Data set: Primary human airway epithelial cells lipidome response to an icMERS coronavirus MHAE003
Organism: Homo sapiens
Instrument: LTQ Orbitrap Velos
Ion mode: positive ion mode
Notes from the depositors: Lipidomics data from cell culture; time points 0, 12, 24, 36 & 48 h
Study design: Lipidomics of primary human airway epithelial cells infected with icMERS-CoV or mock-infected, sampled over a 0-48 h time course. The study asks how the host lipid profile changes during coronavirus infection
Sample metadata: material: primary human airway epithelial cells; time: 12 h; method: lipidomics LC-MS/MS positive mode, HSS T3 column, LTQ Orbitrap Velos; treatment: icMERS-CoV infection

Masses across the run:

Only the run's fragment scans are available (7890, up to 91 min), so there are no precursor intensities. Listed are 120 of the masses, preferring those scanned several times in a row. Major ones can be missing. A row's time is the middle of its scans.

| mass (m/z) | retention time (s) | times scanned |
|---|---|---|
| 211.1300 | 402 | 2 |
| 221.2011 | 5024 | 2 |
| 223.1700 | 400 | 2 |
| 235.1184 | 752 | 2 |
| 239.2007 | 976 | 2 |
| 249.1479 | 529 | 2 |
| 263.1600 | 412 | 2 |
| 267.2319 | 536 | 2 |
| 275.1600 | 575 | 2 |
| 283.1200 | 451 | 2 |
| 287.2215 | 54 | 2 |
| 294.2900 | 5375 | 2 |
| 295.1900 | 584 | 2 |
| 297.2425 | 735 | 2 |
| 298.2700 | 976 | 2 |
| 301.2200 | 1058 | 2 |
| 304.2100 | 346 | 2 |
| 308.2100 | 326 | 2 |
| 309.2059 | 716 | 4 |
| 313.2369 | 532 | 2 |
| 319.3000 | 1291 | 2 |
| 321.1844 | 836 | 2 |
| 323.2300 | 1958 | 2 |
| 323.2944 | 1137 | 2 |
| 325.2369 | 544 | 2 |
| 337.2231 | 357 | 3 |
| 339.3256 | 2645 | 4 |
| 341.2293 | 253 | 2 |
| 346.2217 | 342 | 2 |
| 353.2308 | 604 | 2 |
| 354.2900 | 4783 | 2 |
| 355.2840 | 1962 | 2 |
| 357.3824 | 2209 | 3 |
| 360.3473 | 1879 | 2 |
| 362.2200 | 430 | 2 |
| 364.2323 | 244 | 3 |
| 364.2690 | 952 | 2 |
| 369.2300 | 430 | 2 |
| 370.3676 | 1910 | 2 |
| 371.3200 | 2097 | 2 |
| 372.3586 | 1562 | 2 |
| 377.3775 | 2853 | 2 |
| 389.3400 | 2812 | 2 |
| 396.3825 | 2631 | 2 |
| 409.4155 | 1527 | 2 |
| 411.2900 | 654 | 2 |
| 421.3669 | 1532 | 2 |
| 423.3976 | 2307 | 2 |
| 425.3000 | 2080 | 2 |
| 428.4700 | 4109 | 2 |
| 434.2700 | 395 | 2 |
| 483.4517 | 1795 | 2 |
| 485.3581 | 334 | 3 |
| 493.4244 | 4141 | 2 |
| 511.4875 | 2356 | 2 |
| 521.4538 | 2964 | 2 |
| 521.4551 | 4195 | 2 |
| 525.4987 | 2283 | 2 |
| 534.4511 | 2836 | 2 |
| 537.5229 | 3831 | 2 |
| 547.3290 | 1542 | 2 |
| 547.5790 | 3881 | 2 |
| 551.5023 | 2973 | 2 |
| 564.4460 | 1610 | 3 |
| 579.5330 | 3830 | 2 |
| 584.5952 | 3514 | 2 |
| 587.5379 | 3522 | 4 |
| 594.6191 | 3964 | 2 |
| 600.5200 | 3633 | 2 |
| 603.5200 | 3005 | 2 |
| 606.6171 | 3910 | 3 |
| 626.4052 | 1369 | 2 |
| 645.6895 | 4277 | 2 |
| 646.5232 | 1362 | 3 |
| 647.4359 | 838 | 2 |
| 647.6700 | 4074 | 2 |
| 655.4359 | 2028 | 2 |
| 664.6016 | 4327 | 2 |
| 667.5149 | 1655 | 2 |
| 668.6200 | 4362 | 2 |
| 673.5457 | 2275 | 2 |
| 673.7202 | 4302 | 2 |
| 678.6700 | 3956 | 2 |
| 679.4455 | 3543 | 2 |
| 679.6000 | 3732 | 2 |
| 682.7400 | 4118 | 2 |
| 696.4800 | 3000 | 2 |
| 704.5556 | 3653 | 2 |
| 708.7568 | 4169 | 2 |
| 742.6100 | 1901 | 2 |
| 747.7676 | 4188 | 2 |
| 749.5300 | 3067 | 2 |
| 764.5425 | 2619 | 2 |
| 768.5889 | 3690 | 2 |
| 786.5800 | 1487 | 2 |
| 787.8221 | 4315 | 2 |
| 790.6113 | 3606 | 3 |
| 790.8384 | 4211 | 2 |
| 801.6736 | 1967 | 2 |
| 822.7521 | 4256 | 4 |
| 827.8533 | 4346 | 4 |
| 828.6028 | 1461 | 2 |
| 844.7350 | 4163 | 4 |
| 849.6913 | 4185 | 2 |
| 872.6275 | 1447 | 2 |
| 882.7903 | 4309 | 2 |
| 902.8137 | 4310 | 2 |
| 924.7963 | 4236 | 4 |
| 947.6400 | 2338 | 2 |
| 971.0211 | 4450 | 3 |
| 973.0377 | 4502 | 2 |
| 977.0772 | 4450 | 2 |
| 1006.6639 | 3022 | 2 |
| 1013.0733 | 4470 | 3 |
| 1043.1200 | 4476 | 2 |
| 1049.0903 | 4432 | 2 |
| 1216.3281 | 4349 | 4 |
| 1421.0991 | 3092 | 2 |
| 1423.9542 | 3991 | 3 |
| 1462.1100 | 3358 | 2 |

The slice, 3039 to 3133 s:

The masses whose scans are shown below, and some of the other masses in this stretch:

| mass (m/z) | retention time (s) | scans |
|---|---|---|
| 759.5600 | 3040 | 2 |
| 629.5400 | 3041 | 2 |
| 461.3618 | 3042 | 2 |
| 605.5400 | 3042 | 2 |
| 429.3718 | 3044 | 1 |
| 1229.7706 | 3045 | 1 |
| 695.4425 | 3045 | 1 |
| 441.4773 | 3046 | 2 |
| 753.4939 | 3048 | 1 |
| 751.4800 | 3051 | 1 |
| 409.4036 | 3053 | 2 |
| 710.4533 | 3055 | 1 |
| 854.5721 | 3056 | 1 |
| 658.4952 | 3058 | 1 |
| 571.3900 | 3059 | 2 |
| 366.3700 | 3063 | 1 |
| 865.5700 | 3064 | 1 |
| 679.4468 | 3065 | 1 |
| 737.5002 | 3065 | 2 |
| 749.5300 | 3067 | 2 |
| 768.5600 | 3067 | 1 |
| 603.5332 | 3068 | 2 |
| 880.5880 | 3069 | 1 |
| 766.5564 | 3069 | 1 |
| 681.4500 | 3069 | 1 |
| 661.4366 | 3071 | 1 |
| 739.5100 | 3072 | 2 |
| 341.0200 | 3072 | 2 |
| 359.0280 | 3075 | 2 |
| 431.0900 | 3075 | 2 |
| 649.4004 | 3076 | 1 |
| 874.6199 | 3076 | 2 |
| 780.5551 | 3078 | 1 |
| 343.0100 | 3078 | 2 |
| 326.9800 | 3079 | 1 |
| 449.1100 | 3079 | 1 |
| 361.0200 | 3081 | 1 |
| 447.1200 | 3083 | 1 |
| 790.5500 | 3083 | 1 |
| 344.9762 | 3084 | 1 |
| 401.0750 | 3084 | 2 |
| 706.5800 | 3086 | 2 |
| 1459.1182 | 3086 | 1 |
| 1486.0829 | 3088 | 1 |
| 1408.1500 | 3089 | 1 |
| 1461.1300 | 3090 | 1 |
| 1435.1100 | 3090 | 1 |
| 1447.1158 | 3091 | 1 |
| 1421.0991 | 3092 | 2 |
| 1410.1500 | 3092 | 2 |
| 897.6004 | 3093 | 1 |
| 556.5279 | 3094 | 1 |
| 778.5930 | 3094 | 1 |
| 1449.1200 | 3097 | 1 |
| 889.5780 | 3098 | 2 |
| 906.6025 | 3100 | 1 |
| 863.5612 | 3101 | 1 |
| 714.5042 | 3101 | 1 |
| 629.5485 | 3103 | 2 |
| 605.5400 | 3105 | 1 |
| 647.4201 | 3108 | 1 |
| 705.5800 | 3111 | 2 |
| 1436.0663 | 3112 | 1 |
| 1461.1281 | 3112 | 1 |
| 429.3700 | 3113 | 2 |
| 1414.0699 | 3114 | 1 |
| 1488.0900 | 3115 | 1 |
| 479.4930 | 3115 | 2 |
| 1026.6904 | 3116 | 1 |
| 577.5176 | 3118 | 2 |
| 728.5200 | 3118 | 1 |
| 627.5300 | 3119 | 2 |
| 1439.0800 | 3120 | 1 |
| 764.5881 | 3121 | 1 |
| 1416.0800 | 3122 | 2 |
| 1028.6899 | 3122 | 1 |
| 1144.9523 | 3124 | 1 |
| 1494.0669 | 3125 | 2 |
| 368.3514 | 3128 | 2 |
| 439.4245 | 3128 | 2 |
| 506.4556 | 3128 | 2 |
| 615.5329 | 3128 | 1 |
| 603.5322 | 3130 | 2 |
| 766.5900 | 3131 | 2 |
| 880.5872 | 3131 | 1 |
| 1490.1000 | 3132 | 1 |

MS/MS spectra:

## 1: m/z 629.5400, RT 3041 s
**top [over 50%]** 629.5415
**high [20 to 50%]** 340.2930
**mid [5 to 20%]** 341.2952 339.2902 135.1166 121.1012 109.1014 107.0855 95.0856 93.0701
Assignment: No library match. No formula scored well. By mass alone: 135.1166 C10H15+, 121.1012 C9H13+, 109.1014 C8H13+, 107.0855 C8H11+, 95.0856 C7H11+, 93.0701 C7H9+.

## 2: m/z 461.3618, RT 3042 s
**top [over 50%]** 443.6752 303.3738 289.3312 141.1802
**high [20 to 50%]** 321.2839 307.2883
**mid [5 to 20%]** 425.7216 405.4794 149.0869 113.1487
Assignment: Composition C29H49O4+; not identified further. This scan alone may not settle the call. Some main peaks are unassigned, so the spectrum may be mixed.

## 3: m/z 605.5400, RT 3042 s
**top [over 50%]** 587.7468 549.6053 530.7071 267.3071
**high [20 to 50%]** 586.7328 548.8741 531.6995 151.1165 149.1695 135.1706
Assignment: Likely inorganic or metal-containing ion. Confidence 0.65.

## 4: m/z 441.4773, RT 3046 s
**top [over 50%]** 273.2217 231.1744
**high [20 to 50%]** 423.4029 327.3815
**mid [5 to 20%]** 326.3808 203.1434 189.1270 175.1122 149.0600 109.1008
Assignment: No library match. No formula scored well. By mass alone: 109.1008 C8H13+.

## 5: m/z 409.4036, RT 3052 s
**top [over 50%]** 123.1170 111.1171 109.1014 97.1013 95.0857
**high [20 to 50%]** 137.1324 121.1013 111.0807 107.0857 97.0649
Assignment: Best ion formula, uncertain: C27H53O2+. Confidence 0.63.
Peak formulas, by exact mass: 137.1324: C10H17+; 123.1170: C9H15+; 121.1013: C9H13+; 111.1171: C8H15+; 111.0807: C7H11O+; 109.1014: C8H13+; 107.0857: C8H11+; 97.1013: C7H13+; 97.0649: C6H9O+; 95.0857: C7H11+

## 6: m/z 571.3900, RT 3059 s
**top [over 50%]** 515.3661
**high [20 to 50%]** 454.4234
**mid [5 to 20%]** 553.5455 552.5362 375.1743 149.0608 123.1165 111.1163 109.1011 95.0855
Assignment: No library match. No formula scored well. By mass alone: 123.1165 C9H15+, 111.1163 C8H15+, 109.1011 C8H13+, 95.0855 C7H11+.

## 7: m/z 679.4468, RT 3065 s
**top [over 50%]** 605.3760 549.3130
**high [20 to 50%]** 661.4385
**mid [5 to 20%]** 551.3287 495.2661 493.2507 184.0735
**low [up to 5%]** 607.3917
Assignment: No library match. Tentative formulas, best first: C42H64O5P+ 0.42; C32H63N4O11+ 0.17. Neutral losses: H2O to 661.4385.

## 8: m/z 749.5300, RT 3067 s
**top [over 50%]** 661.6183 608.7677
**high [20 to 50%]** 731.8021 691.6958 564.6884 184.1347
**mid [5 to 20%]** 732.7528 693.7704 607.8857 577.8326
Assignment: Best ion formula, uncertain: C40H78O10P+. This ion alone may not settle the call. Some main peaks are unassigned, so the spectrum may be mixed.

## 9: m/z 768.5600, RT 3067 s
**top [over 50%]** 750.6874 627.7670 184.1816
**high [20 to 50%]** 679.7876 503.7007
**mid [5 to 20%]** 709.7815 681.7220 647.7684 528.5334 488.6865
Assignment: Best ion formula, uncertain: C40H81NO10P+. The selected precursor is its M+2 isotope peak.

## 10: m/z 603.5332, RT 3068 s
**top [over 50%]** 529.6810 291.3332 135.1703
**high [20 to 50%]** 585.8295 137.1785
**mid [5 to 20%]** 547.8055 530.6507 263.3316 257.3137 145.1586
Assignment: Composition C39H71O4+; not identified further. This scan alone may not settle the call.

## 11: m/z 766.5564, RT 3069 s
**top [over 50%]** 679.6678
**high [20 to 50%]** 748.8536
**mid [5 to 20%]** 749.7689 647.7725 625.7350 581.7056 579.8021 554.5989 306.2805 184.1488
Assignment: Best ion formula, uncertain: C40H81NO10P+. This scan alone may not settle the call. Some main peaks are unassigned, so the spectrum may be mixed.

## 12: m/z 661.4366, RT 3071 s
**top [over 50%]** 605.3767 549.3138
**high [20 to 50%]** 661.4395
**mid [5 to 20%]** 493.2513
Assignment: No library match. Tentative formulas, best first: C42H62O4P+ 0.59. The first would be C42H61O4P as [M+H]+. If C42H62O4P+: peaks explained: 605.3767 C38H54O4P+, 549.3138 C34H46O4P+, 493.2513 C30H38O4P+. Neutral losses: C4H8 to 605.3767.

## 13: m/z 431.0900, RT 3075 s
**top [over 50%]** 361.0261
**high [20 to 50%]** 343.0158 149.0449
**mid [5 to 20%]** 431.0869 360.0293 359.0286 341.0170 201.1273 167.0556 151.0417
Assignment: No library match. Tentative formulas, best first: C20H19N2O7S+ 0.49.

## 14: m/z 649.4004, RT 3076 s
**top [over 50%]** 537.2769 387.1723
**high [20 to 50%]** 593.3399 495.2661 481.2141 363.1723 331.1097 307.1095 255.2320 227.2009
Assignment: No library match. Tentative formulas, best first: C40H58O5P+ 0.13. Neutral losses: C4H8 to 593.3399.

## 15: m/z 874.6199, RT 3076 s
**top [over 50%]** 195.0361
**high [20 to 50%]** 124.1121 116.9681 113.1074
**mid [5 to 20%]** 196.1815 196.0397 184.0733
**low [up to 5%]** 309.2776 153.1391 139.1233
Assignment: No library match. No formula scored well. By mass alone: 124.1121 C8H14N+, 113.1074 C6H13N2+.

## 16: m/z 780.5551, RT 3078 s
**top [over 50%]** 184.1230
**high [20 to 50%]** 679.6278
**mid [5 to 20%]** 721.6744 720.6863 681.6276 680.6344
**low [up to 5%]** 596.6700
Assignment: Best ion formula, uncertain: C44H79NO8P+. This scan alone may not settle the call.

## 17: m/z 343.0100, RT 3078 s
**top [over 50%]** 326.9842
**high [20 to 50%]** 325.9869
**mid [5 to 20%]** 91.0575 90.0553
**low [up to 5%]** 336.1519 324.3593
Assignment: Likely inorganic or metal-containing ion. Confidence 0.80.

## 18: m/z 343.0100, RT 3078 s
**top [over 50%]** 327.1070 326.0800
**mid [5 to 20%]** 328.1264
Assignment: Likely inorganic or metal-containing ion. This scan alone may not settle the call. Confidence 0.78.

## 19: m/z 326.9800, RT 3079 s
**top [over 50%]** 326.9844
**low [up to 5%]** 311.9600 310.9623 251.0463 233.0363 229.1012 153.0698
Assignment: Likely inorganic or metal-containing ion. This scan alone may not settle the call. Confidence 0.78.

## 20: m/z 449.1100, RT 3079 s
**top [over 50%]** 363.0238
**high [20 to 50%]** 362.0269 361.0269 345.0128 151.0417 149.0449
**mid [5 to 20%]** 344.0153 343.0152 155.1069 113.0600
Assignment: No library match. No formula scored well. By mass alone: 155.1069 C9H15O2+, 113.0600 C6H9O2+.

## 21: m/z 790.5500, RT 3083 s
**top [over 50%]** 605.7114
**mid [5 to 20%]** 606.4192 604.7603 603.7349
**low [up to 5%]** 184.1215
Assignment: Best ion formula, uncertain: C42H79NO10P+. The selected precursor is its M+2 isotope peak.

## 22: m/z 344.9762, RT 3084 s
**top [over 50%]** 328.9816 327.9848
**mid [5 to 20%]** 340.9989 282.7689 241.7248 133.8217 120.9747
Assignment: Likely inorganic or metal-containing ion. This scan alone may not settle the call. Confidence 0.78.

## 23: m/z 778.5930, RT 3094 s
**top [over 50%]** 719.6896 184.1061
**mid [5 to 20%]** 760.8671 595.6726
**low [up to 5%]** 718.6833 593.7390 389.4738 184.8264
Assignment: Best ion formula, uncertain: C42H85NO9P+. This scan alone may not settle the call. Some main peaks are unassigned, so the spectrum may be mixed.

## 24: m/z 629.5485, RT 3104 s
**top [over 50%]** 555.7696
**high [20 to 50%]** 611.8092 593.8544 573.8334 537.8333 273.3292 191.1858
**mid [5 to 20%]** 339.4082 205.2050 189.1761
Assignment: Composition C41H73O4+; not identified further. This scan alone may not settle the call.

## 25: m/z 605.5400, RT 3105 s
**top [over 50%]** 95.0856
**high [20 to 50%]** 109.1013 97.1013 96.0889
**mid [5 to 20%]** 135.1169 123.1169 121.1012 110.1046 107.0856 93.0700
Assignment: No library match. Tentative formulas, best first: C41H69N2O+ 0.19. By mass alone: 135.1169 C10H15+, 123.1169 C9H15+, 121.1012 C9H13+, 109.1013 C8H13+, 107.0856 C8H11+, 97.1013 C7H13+, 95.0856 C7H11+, 93.0700 C7H9+.

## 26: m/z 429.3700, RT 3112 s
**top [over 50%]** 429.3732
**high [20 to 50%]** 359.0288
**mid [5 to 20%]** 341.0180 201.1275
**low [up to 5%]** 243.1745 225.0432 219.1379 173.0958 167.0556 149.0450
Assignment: Likely siloxane background ion. Confidence 0.95.

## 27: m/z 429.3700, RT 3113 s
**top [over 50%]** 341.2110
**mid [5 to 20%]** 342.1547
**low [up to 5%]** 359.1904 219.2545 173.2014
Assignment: Likely siloxane background ion. This scan alone may not settle the call. Confidence 0.93.

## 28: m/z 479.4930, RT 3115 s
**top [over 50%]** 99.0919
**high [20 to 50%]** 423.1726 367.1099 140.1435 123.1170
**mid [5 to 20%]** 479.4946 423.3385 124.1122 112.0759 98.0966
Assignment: C31H63N2O+; most likely C31H62N2O as [M+H]+. No structure assigned. Confidence 0.89.
Peak formulas, by exact mass: 479.4946: C31H63N2O+ precursor; 140.1435: C9H18N+; 124.1122: C8H14N+; 123.1170: C9H15+; 112.0759: C6H10NO+; 99.0919: C5H11N2+; 98.0966: C6H12N+
Ranked candidates for C31H62N2O [M+H]+: 18% CCCCCCCCCCCCCCCCCCCCCC(=O)NC1CC(C)(C)NC(C)(C)C1 (in silico); 82% other

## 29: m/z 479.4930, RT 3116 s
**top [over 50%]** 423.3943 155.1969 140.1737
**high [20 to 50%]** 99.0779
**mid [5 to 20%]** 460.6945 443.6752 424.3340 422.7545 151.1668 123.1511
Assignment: Composition C31H63N2O+; not identified further. This scan alone may not settle the call. Some main peaks are unassigned, so the spectrum may be mixed.

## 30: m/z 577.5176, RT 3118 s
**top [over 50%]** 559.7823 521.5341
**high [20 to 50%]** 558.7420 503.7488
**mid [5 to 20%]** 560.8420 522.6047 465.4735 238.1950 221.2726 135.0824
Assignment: Likely inorganic or metal-containing ion. Confidence 0.65.

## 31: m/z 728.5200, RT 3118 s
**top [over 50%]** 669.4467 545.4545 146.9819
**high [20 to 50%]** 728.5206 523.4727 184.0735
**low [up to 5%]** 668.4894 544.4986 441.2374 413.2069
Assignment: C38H76NNaO8P+; most likely C38H76NO8P as [M+Na]+. No structure assigned. Confidence 0.89. Likely class: Glycerophospholipids.
Peak formulas, by exact mass: 728.5206: C38H76NNaO8P+ precursor; 669.4467: C35H67NaO8P+ (C3H9N lost); 146.9819: C2H5NaO4P+

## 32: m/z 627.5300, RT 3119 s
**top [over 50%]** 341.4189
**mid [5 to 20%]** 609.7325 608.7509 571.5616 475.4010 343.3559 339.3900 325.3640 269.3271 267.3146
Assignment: Composition C41H71O4+; not identified further. This scan alone may not settle the call. Some main peaks are unassigned, so the spectrum may be mixed.

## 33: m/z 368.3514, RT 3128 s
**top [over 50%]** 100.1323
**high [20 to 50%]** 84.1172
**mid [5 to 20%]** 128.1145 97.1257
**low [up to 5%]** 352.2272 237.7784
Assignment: Best ion formula, uncertain: C23H46NO2+. Some main peaks are unassigned, so the spectrum may be mixed.

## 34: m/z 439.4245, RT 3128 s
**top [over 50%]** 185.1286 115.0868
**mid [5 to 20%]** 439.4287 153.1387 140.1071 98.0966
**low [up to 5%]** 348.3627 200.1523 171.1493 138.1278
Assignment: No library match. Tentative formulas, best first: C27H55N2O2+ 0.83. The first would be C27H54N2O2 as [M+H]+. If C27H55N2O2+: assigned ions: 185.1286 C9H17N2O2+, 153.1387 C9H17N2+, 140.1071 C8H14NO+, 138.1278 C9H16N+, 115.0868 C5H11N2O+, 98.0966 C6H12N+.

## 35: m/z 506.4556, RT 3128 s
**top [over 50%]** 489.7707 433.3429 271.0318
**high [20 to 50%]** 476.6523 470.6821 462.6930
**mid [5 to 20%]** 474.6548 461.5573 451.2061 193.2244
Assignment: Composition C32H60NO3+; not identified further. This scan alone may not settle the call.

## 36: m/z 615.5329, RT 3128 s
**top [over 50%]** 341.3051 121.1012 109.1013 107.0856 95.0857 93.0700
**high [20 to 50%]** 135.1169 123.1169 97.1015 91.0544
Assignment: Best ion formula, uncertain: C40H71O4+. Confidence 0.87. Likely class: Glycerolipids.
Peak formulas, by exact mass: 341.3051: C21H41O3+; 135.1169: C10H15+; 123.1169: C9H15+; 121.1012: C9H13+; 109.1013: C8H13+; 107.0856: C8H11+; 97.1015: C7H13+; 95.0857: C7H11+; 93.0700: C7H9+; 91.0544: C7H7+

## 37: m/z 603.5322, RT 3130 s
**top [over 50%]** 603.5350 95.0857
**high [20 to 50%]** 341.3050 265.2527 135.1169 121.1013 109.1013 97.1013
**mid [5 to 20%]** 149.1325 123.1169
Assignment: C39H71O4+; most likely C39H72O5 as [M+H-H2O]+. No structure assigned. Confidence 0.90. Likely class: Glycerolipids.
Peak formulas, by exact mass: 603.5350: C39H71O4+ precursor; 341.3050: C21H41O3+; 265.2527: C18H33O+; 149.1325: C11H17+; 135.1169: C10H15+; 123.1169: C9H15+; 121.1013: C9H13+; 109.1013: C8H13+; 97.1013: C7H13+; 95.0857: C7H11+

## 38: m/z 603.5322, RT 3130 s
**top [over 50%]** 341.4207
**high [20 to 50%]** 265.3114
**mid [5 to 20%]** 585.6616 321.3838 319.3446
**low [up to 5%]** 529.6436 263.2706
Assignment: Best ion formula, uncertain: C39H71O4+. This scan alone may not settle the call. Some main peaks are unassigned, so the spectrum may be mixed.

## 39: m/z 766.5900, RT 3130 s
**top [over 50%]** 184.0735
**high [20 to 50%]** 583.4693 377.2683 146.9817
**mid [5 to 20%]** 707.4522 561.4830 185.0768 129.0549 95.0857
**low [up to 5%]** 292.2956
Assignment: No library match. No formula scored well. By mass alone: 129.0549 C6H9O3+, 95.0857 C7H11+.

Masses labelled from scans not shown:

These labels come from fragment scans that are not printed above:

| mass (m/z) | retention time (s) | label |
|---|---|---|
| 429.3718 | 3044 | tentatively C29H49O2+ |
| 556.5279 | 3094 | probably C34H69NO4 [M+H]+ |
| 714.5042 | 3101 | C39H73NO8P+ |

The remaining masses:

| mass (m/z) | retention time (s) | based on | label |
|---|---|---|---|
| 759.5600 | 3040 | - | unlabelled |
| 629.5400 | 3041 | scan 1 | unlabelled |
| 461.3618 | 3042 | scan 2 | probably C29H49O4+ (the spectrum may be mixed) |
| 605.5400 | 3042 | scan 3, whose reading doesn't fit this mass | unlabelled |
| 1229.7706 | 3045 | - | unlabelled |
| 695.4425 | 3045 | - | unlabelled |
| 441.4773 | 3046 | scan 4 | unlabelled |
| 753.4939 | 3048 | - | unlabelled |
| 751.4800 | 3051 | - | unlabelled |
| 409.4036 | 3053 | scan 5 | tentatively C27H53O2+ |
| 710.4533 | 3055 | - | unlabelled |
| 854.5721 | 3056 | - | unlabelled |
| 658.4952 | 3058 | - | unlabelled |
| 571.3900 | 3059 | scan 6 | unlabelled |
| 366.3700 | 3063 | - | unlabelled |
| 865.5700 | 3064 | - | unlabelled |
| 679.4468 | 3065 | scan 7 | unlabelled |
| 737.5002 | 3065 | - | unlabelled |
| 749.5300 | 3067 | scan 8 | tentatively C40H78O10P+ (the spectrum may be mixed) |
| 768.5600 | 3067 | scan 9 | perhaps an isotope peak of C40H81NO10P+ |
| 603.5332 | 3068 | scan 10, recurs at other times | probably C39H71O4+ (perhaps background, or a peak's tail) |
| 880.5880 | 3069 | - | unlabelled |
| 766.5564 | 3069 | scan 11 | tentatively C40H81NO10P+ (the spectrum may be mixed) |
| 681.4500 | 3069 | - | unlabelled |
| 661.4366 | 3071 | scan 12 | unlabelled |
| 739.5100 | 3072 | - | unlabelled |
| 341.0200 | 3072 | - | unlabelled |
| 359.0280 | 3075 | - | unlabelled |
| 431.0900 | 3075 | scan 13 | unlabelled |
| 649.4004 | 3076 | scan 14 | unlabelled |
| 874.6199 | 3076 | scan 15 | unlabelled |
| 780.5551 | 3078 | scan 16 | tentatively C44H79NO8P+ |
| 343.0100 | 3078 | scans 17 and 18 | probably an inorganic or metal-containing ion |
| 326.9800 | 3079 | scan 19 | probably an inorganic or metal-containing ion |
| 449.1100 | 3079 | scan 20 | unlabelled |
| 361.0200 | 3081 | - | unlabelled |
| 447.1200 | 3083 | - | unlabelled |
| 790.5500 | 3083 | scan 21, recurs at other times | perhaps an isotope peak of C42H79NO10P+ (perhaps background, or a peak's tail) |
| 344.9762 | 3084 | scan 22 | probably an inorganic or metal-containing ion |
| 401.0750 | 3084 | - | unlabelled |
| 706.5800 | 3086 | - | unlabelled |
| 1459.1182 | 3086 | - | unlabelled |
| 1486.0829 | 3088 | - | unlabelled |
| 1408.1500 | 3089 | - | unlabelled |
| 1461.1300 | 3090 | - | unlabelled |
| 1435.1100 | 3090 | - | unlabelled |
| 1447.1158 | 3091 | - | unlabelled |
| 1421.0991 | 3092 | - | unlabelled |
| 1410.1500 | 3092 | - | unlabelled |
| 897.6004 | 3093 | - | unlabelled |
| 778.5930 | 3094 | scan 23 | tentatively C42H85NO9P+ (the spectrum may be mixed) |
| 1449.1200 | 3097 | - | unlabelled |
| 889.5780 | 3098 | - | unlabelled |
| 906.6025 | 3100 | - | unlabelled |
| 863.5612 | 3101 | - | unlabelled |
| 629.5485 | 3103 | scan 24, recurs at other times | probably C41H73O4+ (perhaps background, or a peak's tail) |
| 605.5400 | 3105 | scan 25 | unlabelled |
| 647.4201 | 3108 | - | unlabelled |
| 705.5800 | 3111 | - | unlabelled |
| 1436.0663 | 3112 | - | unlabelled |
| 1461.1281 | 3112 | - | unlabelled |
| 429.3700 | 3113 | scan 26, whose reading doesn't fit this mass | unlabelled |
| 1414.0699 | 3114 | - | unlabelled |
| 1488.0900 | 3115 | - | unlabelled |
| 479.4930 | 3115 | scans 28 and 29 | probably C31H62N2O [M+H]+ |
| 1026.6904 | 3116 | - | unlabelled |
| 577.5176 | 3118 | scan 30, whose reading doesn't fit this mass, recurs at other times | unlabelled (perhaps background, or a peak's tail) |
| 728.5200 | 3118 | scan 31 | probably C38H76NO8P [M+Na]+ |
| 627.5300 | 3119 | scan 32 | probably C41H71O4+ (the spectrum may be mixed) |
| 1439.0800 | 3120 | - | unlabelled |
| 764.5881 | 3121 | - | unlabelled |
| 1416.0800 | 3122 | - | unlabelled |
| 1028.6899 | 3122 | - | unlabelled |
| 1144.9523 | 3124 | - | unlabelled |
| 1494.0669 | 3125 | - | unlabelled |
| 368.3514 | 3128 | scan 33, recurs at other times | tentatively C23H46NO2+ (the spectrum may be mixed) (perhaps background, or a peak's tail) |
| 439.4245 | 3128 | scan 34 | unlabelled |
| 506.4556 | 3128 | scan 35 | probably C32H60NO3+ |
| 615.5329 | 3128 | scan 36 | tentatively C40H71O4+ |
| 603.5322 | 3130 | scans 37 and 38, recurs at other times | probably C39H72O5 [M+H-H2O]+ (perhaps background, or a peak's tail) |
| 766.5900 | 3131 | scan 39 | unlabelled |
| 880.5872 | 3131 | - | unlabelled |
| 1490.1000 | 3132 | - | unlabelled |